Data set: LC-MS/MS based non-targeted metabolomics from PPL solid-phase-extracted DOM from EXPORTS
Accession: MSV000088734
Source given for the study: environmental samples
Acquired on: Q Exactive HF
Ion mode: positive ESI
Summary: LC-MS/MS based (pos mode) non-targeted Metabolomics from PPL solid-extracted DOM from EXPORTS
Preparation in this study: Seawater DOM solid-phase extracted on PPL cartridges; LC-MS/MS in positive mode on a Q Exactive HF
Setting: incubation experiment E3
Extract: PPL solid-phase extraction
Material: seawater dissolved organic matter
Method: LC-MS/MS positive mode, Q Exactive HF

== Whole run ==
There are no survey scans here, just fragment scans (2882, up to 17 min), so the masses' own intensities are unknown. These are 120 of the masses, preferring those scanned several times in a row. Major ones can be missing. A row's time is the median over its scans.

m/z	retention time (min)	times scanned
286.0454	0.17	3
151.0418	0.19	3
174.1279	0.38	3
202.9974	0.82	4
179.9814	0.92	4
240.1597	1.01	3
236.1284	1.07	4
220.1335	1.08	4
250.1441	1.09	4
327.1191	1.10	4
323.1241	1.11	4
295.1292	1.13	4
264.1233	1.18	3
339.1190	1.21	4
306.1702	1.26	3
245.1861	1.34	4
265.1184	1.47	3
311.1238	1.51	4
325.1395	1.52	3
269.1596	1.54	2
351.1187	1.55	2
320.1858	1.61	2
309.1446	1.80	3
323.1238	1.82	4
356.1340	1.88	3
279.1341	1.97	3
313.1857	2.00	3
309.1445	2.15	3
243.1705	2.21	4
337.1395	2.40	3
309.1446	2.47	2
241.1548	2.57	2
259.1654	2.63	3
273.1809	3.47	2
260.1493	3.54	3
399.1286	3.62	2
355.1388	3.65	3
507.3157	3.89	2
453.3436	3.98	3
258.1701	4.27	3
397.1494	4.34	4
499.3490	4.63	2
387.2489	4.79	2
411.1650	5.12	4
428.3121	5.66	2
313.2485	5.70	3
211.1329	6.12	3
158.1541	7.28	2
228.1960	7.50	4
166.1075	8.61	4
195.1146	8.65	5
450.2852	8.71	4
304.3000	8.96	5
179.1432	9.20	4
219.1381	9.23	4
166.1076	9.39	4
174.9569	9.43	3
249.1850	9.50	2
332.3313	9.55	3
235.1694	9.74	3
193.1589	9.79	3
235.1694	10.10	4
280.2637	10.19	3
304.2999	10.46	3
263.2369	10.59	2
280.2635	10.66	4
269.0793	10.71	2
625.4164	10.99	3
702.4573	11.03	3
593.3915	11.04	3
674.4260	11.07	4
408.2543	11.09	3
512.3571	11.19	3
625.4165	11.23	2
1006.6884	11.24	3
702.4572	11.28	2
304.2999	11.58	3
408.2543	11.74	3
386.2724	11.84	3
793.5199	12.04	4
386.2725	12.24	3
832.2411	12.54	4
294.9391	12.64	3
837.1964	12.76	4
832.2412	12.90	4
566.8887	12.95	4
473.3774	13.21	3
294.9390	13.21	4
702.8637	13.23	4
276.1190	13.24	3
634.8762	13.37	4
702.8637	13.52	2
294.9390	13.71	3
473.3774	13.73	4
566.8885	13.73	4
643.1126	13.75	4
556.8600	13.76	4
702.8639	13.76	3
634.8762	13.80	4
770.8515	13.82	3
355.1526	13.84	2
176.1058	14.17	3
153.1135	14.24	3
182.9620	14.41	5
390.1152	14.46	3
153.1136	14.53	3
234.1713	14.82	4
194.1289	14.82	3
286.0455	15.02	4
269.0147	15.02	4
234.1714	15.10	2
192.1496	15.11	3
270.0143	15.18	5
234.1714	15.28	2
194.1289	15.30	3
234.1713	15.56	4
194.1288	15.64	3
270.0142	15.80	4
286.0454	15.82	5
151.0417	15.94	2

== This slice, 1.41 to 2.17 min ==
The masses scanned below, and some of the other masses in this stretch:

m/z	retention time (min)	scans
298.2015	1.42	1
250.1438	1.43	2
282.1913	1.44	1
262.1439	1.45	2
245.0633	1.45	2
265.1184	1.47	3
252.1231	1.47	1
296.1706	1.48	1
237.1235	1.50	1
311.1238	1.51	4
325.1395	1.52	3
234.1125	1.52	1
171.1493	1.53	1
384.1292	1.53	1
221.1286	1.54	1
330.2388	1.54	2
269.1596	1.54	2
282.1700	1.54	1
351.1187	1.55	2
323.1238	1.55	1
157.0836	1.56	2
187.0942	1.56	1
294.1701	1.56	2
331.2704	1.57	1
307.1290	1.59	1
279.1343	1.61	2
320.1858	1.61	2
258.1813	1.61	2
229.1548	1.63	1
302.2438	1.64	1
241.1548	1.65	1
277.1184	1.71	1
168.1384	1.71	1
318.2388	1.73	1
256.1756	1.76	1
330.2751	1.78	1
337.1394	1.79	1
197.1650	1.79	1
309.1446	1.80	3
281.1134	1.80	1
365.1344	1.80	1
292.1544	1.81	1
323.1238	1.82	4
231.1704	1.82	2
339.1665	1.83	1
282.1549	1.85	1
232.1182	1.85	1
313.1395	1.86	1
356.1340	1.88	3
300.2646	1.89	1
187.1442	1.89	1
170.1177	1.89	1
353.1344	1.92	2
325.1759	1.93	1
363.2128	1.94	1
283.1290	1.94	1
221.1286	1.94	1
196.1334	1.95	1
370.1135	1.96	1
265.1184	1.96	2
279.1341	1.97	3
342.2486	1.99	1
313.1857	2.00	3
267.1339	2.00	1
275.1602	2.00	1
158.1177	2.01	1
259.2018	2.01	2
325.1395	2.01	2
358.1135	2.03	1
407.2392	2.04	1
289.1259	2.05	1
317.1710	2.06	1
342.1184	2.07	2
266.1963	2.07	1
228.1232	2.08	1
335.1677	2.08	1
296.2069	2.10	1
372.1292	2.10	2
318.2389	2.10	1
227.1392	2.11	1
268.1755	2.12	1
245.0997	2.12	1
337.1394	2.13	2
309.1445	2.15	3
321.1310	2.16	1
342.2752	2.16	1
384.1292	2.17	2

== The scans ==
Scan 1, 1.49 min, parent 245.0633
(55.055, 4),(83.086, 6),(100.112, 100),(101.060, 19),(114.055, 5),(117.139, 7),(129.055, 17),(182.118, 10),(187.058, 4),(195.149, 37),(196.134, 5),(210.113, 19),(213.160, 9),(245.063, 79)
Small ions: 129.055 C6H9O3+, 114.055 C5H8NO2+, 101.060 C5H9O2+. No confident formula. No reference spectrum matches.

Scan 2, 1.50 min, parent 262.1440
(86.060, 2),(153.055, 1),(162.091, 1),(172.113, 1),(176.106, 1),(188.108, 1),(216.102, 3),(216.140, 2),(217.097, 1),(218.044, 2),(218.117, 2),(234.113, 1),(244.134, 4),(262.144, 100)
Likely formula C15H19NO3 ([M+H]+, ion C15H20NO3+). Estimated probability 0.72.
Annotated peaks: 86.060: C4H8NO+ loss of C11H12O2; 153.055: C8H9O3+ loss of C7H11N; 162.091: C10H12NO+ loss of C5H8O2; 172.113: C12H14N+ loss of C3H6O3; 188.108: C12H14NO+ loss of C3H6O2; 216.102: C13H14NO2+ loss of C2H6O; 234.113: C13H16NO3+ loss of C2H4; 244.134: C15H18NO2+ loss of H2O; 262.144: C15H20NO3+ precursor
Possible structures for C15H19NO3 [M+H]+ (probability): CC1=C2C3OC(=O)C(C)C3CCC2(C)C=CC1=NO (0.14); Cc1c(N)c(O)c(C)c2c1CCC1C(C)C(=O)OC21 (0.04); something else (0.82)

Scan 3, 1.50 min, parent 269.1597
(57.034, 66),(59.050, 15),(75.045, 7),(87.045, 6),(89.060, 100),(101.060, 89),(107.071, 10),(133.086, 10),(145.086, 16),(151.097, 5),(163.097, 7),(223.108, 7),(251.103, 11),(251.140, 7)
Small ions: 151.097 C6H15O4+, 133.086 C6H13O3+, 107.071 C4H11O3+, 89.060 C4H9O2+, 75.045 C3H7O2+, 59.050 C3H7O+. Possible markers: 89.060 (polyethylene glycol unit). No confident formula. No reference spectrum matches.

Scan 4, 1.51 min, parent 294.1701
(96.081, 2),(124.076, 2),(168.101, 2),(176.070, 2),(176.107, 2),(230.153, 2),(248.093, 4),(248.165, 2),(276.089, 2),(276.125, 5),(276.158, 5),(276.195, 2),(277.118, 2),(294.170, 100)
Tentative composition C16H24NO4+.

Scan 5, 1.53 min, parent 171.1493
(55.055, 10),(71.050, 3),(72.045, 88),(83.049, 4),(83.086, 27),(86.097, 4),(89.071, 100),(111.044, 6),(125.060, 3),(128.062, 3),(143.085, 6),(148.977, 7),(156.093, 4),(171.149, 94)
Likely formula C9H18N2O ([M+H]+, ion C9H19N2O+). Estimated probability 0.89.
Annotated peaks: 55.055: C4H7+ loss of C5H12N2O; 72.045: C3H6NO+ loss of C6H13N; 83.049: C5H7O+ loss of C4H12N2; 83.086: C6H11+ loss of C3H8N2O; 86.097: C5H12N+ loss of C4H7NO; 89.071: C3H9N2O+ loss of C6H10; 171.149: C9H19N2O+ precursor
Possible structures for C9H18N2O [M+H]+ (probability): 3-Cyclohexyl-1,1-dimethylurea, CN(C)C(=O)NC1CCCCC1 (0.14); something else (0.86)

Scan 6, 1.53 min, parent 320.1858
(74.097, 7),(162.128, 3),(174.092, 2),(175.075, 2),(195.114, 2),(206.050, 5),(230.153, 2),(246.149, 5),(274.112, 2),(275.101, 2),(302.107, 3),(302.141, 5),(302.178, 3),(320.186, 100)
Tentative composition C18H26NO4+.

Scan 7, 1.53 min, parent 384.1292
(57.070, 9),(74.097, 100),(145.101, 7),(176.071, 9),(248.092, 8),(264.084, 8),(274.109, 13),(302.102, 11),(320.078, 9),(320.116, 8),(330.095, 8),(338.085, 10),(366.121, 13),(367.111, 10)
Likely formula C17H21NO9 ([M+H]+, ion C17H22NO9+). A better scan would help confirm this. Estimated probability 0.78.
Annotated peaks: 57.070: C4H9+; 74.097: C4H12N+; 145.101: C11H13+; 176.071: C10H10NO2+; 248.092: C13H14NO4+ loss of C4H8O5; 274.109: C15H16NO4+ loss of C2H6O5; 320.078: C15H14NO7+

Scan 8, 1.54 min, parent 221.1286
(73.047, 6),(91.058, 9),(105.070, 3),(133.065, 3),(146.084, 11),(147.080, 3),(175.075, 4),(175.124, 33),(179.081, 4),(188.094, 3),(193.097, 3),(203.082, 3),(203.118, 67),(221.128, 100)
Likely formula C12H16N2O2 ([M+H]+, ion C12H17N2O2+). Estimated probability 0.73.
Annotated peaks: 105.070: C8H9+ loss of C4H8N2O2; 133.065: C9H9O+ loss of C3H8N2O; 146.084: C9H10N2+•; 175.124: C11H15N2+ loss of CH2O2; 179.081: C9H11N2O2+ loss of C3H6; 193.097: C10H13N2O2+ loss of C2H4; 203.118: C12H15N2O+ loss of H2O; 221.128: C12H17N2O2+ precursor

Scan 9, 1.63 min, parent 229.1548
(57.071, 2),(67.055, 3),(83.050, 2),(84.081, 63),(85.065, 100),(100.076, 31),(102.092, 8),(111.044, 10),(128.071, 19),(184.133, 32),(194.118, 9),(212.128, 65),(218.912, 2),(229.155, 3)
The ion is C11H21N2O3+. Estimated probability 1.00.
Annotated peaks: 84.081: C5H10N+ loss of C6H11NO3; 85.065: C5H9O+ loss of C6H12N2O2; 100.076: C5H10NO+ loss of C6H11NO2; 102.092: C5H12NO+ loss of C6H9NO2; 111.044: C6H7O2+ loss of C5H14N2O; 128.071: C6H10NO2+ loss of C5H11NO; 184.133: C10H18NO2+ loss of CH3NO; 194.118: C11H16NO2+ loss of H2O + NH3; 212.128: C11H18NO3+ loss of NH3; 229.155: C11H21N2O3+ precursor

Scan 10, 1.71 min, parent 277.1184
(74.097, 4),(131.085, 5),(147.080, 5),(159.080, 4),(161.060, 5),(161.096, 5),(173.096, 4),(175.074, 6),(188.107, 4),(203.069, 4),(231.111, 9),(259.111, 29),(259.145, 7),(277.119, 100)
Tentative composition C14H17N2O4+.

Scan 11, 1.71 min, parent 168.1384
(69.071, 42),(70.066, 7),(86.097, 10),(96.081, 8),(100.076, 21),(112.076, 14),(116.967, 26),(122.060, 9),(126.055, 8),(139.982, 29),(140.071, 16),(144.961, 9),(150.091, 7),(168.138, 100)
The ion is C10H18NO+. Estimated probability 1.00.
Annotated peaks: 69.071: C5H9+ loss of C5H9NO; 70.066: C4H8N+ loss of C6H10O; 86.097: C5H12N+ loss of C5H6O; 96.081: C6H10N+ loss of C4H8O; 100.076: C5H10NO+ loss of C5H8; 112.076: C6H10NO+ loss of C4H8; 168.138: C10H18NO+ precursor

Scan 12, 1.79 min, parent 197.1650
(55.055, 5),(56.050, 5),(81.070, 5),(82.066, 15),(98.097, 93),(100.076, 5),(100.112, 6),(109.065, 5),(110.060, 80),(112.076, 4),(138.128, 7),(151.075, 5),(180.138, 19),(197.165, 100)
The ion is C11H21N2O+. Estimated probability 0.99.
Annotated peaks: 55.055: C4H7+ loss of C7H14N2O; 56.050: C3H6N+ loss of C8H15NO; 81.070: C6H9+ loss of C5H12N2O; 82.066: C5H8N+ loss of C6H13NO; 98.097: C6H12N+ loss of C5H9NO; 100.076: C5H10NO+ loss of C6H11N; 100.112: C6H14N+ loss of C5H7NO; 109.065: C7H9O+ loss of C4H12N2; 110.060: C6H8NO+ loss of C5H13N; 112.076: C6H10NO+ loss of C5H11N; 138.128: C9H16N+ loss of C2H5NO; 180.138: C11H18NO+ loss of NH3; 197.165: C11H21N2O+ precursor

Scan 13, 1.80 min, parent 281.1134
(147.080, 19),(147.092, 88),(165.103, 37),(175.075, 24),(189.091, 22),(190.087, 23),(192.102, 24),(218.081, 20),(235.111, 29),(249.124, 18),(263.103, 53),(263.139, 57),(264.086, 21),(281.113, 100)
The ion is C13H17N2O5+. Estimated probability 1.00.
Annotated peaks: 147.080: C10H11O+ loss of C3H6N2O4; 147.092: C9H11N2+ loss of C4H6O5; 165.103: C9H13N2O+ loss of C4H4O4; 175.075: C11H11O2+ loss of C2H6N2O3; 189.091: C12H13O2+ loss of CH4N2O3; 190.087: C11H12NO2+ loss of C2H5NO3; 192.102: C11H14NO2+ loss of C2H3NO3; 218.081: C12H12NO3+ loss of CH5NO2; 263.103: C13H15N2O4+ loss of H2O; 281.113: C13H17N2O5+ precursor

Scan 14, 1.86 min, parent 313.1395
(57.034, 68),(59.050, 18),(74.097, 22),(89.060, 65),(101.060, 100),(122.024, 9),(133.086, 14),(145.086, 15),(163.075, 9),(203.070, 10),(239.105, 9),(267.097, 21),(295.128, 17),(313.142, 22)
Likely formula C14H20N2O6 ([M+H]+, ion C14H21N2O6+). Estimated probability 0.84.
Annotated peaks: 57.034: C3H5O+; 59.050: C3H7O+; 74.097: C4H12N+; 89.060: C4H9O2+; 101.060: C5H9O2+; 122.024: C6H4NO2+ loss of C8H17NO4; 133.086: C6H13O3+ loss of C8H8N2O3; 145.086: C7H13O3+ loss of C7H8N2O3; 163.075: C10H11O2+ loss of C4H10N2O4; 203.070: C12H11O3+; 313.142: C14H21N2O6+ precursor

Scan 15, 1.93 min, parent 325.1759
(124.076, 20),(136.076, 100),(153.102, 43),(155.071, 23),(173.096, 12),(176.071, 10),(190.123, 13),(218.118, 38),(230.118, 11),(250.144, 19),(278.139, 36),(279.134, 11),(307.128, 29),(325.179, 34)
Tentative composition C16H25N2O5+. Estimated probability 0.60.
Annotated peaks: 124.076: C7H10NO+; 136.076: C8H10NO+ loss of C8H15NO4; 153.102: C8H13N2O+ loss of C8H12O4; 155.071: C8H11O3+ loss of C8H14N2O2; 173.096: C12H13O+ loss of C4H12N2O4; 176.071: C10H10NO2+ loss of C6H15NO3; 190.123: C12H16NO+ loss of C4H9NO4; 218.118: C13H16NO2+ loss of C3H9NO3; 230.118: C14H16NO2+; 250.144: C14H20NO3+ loss of C2H5NO2; 278.139: C15H20NO4+ loss of CH5NO; 325.179: C16H25N2O5+ precursor

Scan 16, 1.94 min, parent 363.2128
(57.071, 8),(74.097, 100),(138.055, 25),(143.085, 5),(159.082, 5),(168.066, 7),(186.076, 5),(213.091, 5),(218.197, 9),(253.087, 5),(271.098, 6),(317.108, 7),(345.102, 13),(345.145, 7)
Small ions: 138.055 C7H8NO2+, 74.097 C4H12N+. Ranked ion formulas (unconfirmed): C16H31N2O7+, score 0.16. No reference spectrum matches.

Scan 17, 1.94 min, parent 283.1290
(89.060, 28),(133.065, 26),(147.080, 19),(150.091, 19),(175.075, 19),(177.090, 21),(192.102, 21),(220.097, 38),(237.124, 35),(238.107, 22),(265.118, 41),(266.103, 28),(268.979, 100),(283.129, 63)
Tentative composition C13H19N2O5+. Estimated probability 0.55.
Annotated peaks: 89.060: C4H9O2+ loss of C9H10N2O3; 133.065: C9H9O+ loss of C4H10N2O4; 150.091: C9H12NO+ loss of C4H7NO4; 220.097: C12H14NO3+ loss of CH5NO2; 237.124: C12H17N2O3+ loss of CH2O2; 265.118: C13H17N2O4+ loss of H2O; 266.103: C13H16NO5+ loss of NH3; 283.129: C13H19N2O5+ precursor

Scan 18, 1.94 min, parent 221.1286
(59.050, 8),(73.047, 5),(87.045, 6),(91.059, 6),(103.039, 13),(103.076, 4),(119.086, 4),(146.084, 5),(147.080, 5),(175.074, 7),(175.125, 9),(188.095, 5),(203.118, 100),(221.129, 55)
Likely formula C12H16N2O2 ([M+H]+, ion C12H17N2O2+). Estimated probability 0.82.
Annotated peaks: 59.050: C3H7O+ loss of C9H10N2O; 87.045: C4H7O2+ loss of C8H10N2; 103.076: C5H11O2+ loss of C7H6N2; 119.086: C9H11+ loss of C3H6N2O2; 147.080: C10H11O+ loss of C2H6N2O; 203.118: C12H15N2O+ loss of H2O; 221.129: C12H17N2O2+ precursor

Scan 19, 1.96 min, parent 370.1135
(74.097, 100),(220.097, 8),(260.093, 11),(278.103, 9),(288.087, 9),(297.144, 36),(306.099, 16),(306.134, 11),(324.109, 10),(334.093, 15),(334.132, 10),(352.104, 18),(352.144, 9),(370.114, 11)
Likely formula C16H19NO9 ([M+H]+, ion C16H20NO9+). Estimated probability 0.76.
Annotated peaks: 74.097: C4H12N+; 220.097: C12H14NO3+ loss of C4H6O6; 260.093: C14H14NO4+ loss of C2H6O5; 278.103: C14H16NO5+ loss of C2H4O4; 288.087: C15H14NO5+; 306.099: C15H16NO6+ loss of CH2O2 + H2O; 324.109: C15H18NO7+ loss of CH2O2; 334.093: C16H16NO7+ loss of 2 H2O; 352.104: C16H18NO8+ loss of H2O; 370.114: C16H20NO9+ precursor

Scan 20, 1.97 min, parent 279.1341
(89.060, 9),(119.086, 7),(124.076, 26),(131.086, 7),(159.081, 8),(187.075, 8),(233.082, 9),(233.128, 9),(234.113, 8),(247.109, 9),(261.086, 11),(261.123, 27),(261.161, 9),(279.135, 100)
Tentative composition C14H19N2O4+. Estimated probability 0.80.
Annotated peaks: 119.086: C9H11+ loss of C5H8N2O4; 124.076: C7H10NO+ loss of C7H9NO3; 131.086: C10H11+ loss of C4H8N2O4; 159.081: C11H11O+ loss of C3H8N2O3; 187.075: C12H11O2+ loss of C2H8N2O2; 233.082: C13H13O4+ loss of CH6N2; 234.113: C13H16NO3+ loss of CH3NO; 247.109: C13H15N2O3+ loss of CH4O; 279.135: C14H19N2O4+ precursor

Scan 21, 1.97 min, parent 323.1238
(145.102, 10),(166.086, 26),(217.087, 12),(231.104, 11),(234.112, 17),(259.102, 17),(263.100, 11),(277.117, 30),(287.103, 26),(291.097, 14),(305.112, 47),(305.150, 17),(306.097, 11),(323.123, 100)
Precursor loses 2 H2O to 287.103. Small ions: 145.102 C11H13+. No confident formula. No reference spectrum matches.

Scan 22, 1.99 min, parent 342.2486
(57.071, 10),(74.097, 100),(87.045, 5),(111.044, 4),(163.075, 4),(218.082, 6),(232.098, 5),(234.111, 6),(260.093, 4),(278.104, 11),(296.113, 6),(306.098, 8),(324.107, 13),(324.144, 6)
Small ions: 74.097 C4H12N+, 57.071 C4H9+. No confident formula. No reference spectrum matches.

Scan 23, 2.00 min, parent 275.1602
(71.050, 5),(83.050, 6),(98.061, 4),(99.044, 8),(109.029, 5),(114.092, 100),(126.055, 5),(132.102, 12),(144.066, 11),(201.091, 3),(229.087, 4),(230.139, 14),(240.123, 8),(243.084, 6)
Likely formula C12H22N2O5 ([M+H]+, ion C12H23N2O5+). Estimated probability 0.85.
Annotated peaks: 71.050: C4H7O+; 83.050: C5H7O+ loss of C7H16N2O4; 98.061: C5H8NO+ loss of C7H15NO4; 99.044: C5H7O2+ loss of C7H16N2O3; 109.029: C6H5O2+; 114.092: C6H12NO+ loss of C6H11NO4; 126.055: C6H8NO2+ loss of C6H15NO3; 132.102: C6H14NO2+ loss of C6H9NO3; 144.066: C6H10NO3+ loss of C6H13NO2; 230.139: C11H20NO4+ loss of CH3NO; 240.123: C12H18NO4+ loss of H2O + NH3

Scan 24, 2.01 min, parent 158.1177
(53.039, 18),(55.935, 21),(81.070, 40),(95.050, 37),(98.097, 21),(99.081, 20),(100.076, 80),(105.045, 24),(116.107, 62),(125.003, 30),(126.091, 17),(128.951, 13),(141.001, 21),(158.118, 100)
Likely formula C8H15NO2 ([M+H]+, ion C8H16NO2+). Estimated probability 0.70.
Annotated peaks: 53.039: C4H5+ loss of C4H11NO2; 81.070: C6H9+ loss of C2H7NO2; 95.050: C6H7O+; 98.097: C6H12N+ loss of C2H4O2; 99.081: C6H11O+ loss of C2H5NO; 100.076: C5H10NO+ loss of C3H6O; 116.107: C6H14NO+ loss of C2H2O; 126.091: C7H12NO+ loss of CH4O; 158.118: C8H16NO2+ precursor

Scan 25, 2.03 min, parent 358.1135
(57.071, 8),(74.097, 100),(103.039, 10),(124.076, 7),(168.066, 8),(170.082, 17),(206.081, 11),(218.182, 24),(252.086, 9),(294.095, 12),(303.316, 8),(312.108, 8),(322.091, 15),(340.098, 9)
Tentative composition C15H20NO9+. Estimated probability 0.60.
Annotated peaks: 57.071: C4H9+; 74.097: C4H12N+; 103.039: C4H7O3+; 124.076: C7H10NO+; 168.066: C8H10NO3+ loss of C7H10O6; 170.082: C8H12NO3+ loss of C7H8O6; 206.081: C11H12NO3+ loss of C4H8O6; 312.108: C14H18NO7+ loss of CH2O2

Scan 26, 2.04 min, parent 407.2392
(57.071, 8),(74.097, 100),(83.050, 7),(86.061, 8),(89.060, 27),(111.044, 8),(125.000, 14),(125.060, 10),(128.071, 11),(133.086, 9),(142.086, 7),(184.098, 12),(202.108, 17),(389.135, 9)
Ranked ion formulas (unconfirmed): C18H35N2O8+, score 0.54. Assuming C18H35N2O8+: peaks explained: 202.108 C9H16NO4+, 184.098 C9H14NO3+, 142.086 C7H12NO2+, 133.086 C6H13O3+, 128.071 C6H10NO2+, 125.060 C7H9O2+, 111.044 C6H7O2+, 89.060 C4H9O2+, 86.061 C4H8NO+, 83.050 C5H7O+, 74.097 C4H12N+, 57.071 C4H9+. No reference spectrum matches.

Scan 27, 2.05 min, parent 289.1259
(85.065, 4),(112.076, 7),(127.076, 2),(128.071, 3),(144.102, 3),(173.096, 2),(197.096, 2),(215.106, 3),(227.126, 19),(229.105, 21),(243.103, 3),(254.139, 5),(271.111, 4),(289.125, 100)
Precursor loses C2H4O2 to 229.105. Small ions: 144.102 C7H14NO2+, 128.071 C6H10NO2+, 127.076 C7H11O2+, 112.076 C6H10NO+, 85.065 C5H9O+. No confident formula. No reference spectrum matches.

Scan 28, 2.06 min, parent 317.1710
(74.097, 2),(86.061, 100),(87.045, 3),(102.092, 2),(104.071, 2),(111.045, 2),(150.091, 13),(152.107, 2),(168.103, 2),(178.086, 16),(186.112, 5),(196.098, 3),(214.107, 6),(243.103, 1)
[M+H]+ of C14H24N2O6; best candidate, uncertain: 4-{5-[(3-carboxypropyl)carbamoyl]pentanamido}butanoic acid, O=C(O)CCCNC(=O)CCCCC(=O)NCCCC(=O)O. Estimated probability 0.57. Likely class: Carboxylic acids and derivatives.
Annotated peaks: 86.061: C4H8NO+; 150.091: C9H12NO+ loss of C5H13NO5; 186.112: C9H16NO3+ loss of C5H9NO3; 214.107: C10H16NO4+ loss of C4H9NO2
Possible structures for C14H24N2O6 [M+H]+ (probability): 4-{5-[(3-carboxypropyl)carbamoyl]pentanamido}butanoic acid, O=C(O)CCCNC(=O)CCCCC(=O)NCCCC(=O)O (0.57); something else (0.43)

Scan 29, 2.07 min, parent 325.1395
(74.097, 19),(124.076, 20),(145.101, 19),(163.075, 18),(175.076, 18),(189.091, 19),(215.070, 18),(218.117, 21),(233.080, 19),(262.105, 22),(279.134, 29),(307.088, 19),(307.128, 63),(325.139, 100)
Small ions: 74.097 C4H12N+. No confident formula. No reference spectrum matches.

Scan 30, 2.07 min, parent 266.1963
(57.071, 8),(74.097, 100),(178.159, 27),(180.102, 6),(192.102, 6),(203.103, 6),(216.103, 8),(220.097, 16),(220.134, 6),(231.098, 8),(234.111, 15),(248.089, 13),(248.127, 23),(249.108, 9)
Tentative composition C12H28NO5+. The call may need more than this one scan. Estimated probability 0.67.
Annotated peaks: 57.071: C4H9+

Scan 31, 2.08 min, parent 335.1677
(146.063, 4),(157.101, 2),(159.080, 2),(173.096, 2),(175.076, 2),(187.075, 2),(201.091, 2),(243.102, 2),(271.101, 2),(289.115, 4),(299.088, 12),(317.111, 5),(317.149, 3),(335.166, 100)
No confident formula. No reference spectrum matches.

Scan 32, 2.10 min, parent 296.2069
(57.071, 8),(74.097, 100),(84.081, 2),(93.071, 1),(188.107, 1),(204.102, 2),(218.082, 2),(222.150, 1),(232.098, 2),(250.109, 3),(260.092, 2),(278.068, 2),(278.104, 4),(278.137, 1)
Small ions: 74.097 C4H12N+. Ranked ion formulas (unconfirmed): C13H30NO6+, score 0.49. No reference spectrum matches.

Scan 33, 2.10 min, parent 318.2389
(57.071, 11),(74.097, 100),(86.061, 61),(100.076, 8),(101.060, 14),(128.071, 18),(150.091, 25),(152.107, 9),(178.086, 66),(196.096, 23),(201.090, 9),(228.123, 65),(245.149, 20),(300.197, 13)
Tentative composition C15H32N3O4+. Estimated probability 0.54.
Annotated peaks: 57.071: C4H9+; 74.097: C4H12N+; 86.061: C4H8NO+; 100.076: C5H10NO+; 101.060: C5H9O2+; 128.071: C6H10NO2+ loss of C9H22N2O2; 152.107: C9H14NO+; 245.149: C11H21N2O4+ loss of C4H11N

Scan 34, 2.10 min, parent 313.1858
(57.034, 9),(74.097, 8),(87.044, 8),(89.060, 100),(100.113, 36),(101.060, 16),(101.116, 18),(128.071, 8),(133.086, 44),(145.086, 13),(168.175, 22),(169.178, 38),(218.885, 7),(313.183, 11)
Likely formula C13H28O8 ([M+H]+, ion C13H29O8+). Estimated probability 0.84.
Annotated peaks: 57.034: C3H5O+; 87.044: C4H7O2+; 89.060: C4H9O2+; 101.060: C5H9O2+; 133.086: C6H13O3+ loss of C7H16O5; 145.086: C7H13O3+

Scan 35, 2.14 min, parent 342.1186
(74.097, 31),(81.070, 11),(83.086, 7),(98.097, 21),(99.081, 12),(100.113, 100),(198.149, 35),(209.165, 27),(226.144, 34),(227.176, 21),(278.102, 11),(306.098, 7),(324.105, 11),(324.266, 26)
Likely formula C15H19NO8 ([M+H]+, ion C15H20NO8+). Estimated probability 0.89.
Annotated peaks: 74.097: C4H12N+; 81.070: C6H9+; 83.086: C6H11+; 98.097: C6H12N+; 99.081: C6H11O+; 100.113: C6H14N+; 226.144: C12H20NO3+ loss of C3O5; 306.098: C15H16NO6+ loss of 2 H2O

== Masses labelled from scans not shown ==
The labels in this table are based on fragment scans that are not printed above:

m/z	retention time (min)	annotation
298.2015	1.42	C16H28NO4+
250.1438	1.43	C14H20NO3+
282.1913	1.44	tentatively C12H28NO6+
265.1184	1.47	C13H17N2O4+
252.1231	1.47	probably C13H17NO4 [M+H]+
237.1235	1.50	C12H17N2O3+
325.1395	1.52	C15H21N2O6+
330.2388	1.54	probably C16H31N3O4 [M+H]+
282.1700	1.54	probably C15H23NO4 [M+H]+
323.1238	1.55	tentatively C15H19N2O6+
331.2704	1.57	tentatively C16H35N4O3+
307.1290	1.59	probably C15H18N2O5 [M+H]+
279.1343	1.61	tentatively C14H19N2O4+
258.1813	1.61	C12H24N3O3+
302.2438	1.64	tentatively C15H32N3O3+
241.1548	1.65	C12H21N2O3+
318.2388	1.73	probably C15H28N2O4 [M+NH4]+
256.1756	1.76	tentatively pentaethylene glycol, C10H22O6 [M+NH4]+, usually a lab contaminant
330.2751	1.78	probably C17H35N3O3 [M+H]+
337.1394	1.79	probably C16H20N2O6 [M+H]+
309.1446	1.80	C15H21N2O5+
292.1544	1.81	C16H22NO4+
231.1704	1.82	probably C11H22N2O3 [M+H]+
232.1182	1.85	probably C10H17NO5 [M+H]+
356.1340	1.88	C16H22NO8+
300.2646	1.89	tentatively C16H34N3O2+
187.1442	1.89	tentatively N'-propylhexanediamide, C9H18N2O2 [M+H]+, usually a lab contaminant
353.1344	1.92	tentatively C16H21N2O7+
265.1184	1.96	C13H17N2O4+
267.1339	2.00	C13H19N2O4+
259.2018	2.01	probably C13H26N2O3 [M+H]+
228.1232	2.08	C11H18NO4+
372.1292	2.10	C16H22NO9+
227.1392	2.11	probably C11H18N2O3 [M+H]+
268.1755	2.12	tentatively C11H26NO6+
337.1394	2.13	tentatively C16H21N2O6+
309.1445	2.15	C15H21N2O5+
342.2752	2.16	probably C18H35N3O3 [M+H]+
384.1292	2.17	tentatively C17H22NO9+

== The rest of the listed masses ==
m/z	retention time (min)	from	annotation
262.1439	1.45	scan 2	probably C15H19NO3 [M+H]+
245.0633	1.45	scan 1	unknown
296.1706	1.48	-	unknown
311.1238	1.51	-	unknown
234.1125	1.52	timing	probably [M+H-H2O]+ of the molecule that gives 252.1231 (C13H17NO4)
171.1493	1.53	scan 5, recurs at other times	probably C9H18N2O [M+H]+ (perhaps background, or a peak's tail)
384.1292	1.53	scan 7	probably C17H21NO9 [M+H]+
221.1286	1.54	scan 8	probably C12H16N2O2 [M+H]+
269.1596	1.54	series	probably an ethoxylated polymer, in a series 44.026 Da apart in neutral mass
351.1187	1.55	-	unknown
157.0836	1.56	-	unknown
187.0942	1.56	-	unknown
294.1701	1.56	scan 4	tentatively C16H24NO4+
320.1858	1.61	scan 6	tentatively C18H26NO4+
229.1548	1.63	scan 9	C11H21N2O3+
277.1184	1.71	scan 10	tentatively C14H17N2O4+
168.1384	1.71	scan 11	C10H18NO+
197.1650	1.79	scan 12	C11H21N2O+
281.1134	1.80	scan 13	C13H17N2O5+
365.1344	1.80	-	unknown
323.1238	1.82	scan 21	unknown
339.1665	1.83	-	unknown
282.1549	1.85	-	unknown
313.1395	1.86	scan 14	probably C14H20N2O6 [M+H]+
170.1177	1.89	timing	probably [M+H-NH3]+ of the molecule that gives 187.1442 (tentatively N'-propylhexanediamide), usually a lab contaminant
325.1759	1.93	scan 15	tentatively C16H25N2O5+
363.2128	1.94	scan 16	unknown
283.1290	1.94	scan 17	tentatively C13H19N2O5+
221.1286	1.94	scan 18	probably C12H16N2O2 [M+H]+
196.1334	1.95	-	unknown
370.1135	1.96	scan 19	probably C16H19NO9 [M+H]+
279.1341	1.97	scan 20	tentatively C14H19N2O4+
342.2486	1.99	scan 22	unknown
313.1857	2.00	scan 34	probably C13H28O8 [M+H]+, in a PEG-type series, so probably a contaminant
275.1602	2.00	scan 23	probably C12H22N2O5 [M+H]+
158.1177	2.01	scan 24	probably C8H15NO2 [M+H]+
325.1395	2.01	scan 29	unknown
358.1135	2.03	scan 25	tentatively C15H20NO9+
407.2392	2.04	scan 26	unknown
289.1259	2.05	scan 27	unknown
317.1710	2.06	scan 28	tentatively 4-{5-[(3-carboxypropyl)carbamoyl]pentanamido}butanoic acid, C14H24N2O6 [M+H]+
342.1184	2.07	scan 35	probably C15H19NO8 [M+H]+
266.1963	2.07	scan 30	tentatively C12H28NO5+
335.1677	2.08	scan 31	unknown
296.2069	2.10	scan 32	unknown
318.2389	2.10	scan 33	tentatively C15H32N3O4+
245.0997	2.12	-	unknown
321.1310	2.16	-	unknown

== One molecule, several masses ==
- At 1.47 min, 2 masses probably come from one molecule, C13H17NO4: 252.1231 [M+H]+ and 234.1125 [M+H-H2O]+.
- At 1.89 min, 2 masses probably come from one molecule, tentatively N'-propylhexanediamide (C9H18N2O2), usually a lab contaminant: 187.1442 [M+H]+ and 170.1177 [M+H-NH3]+.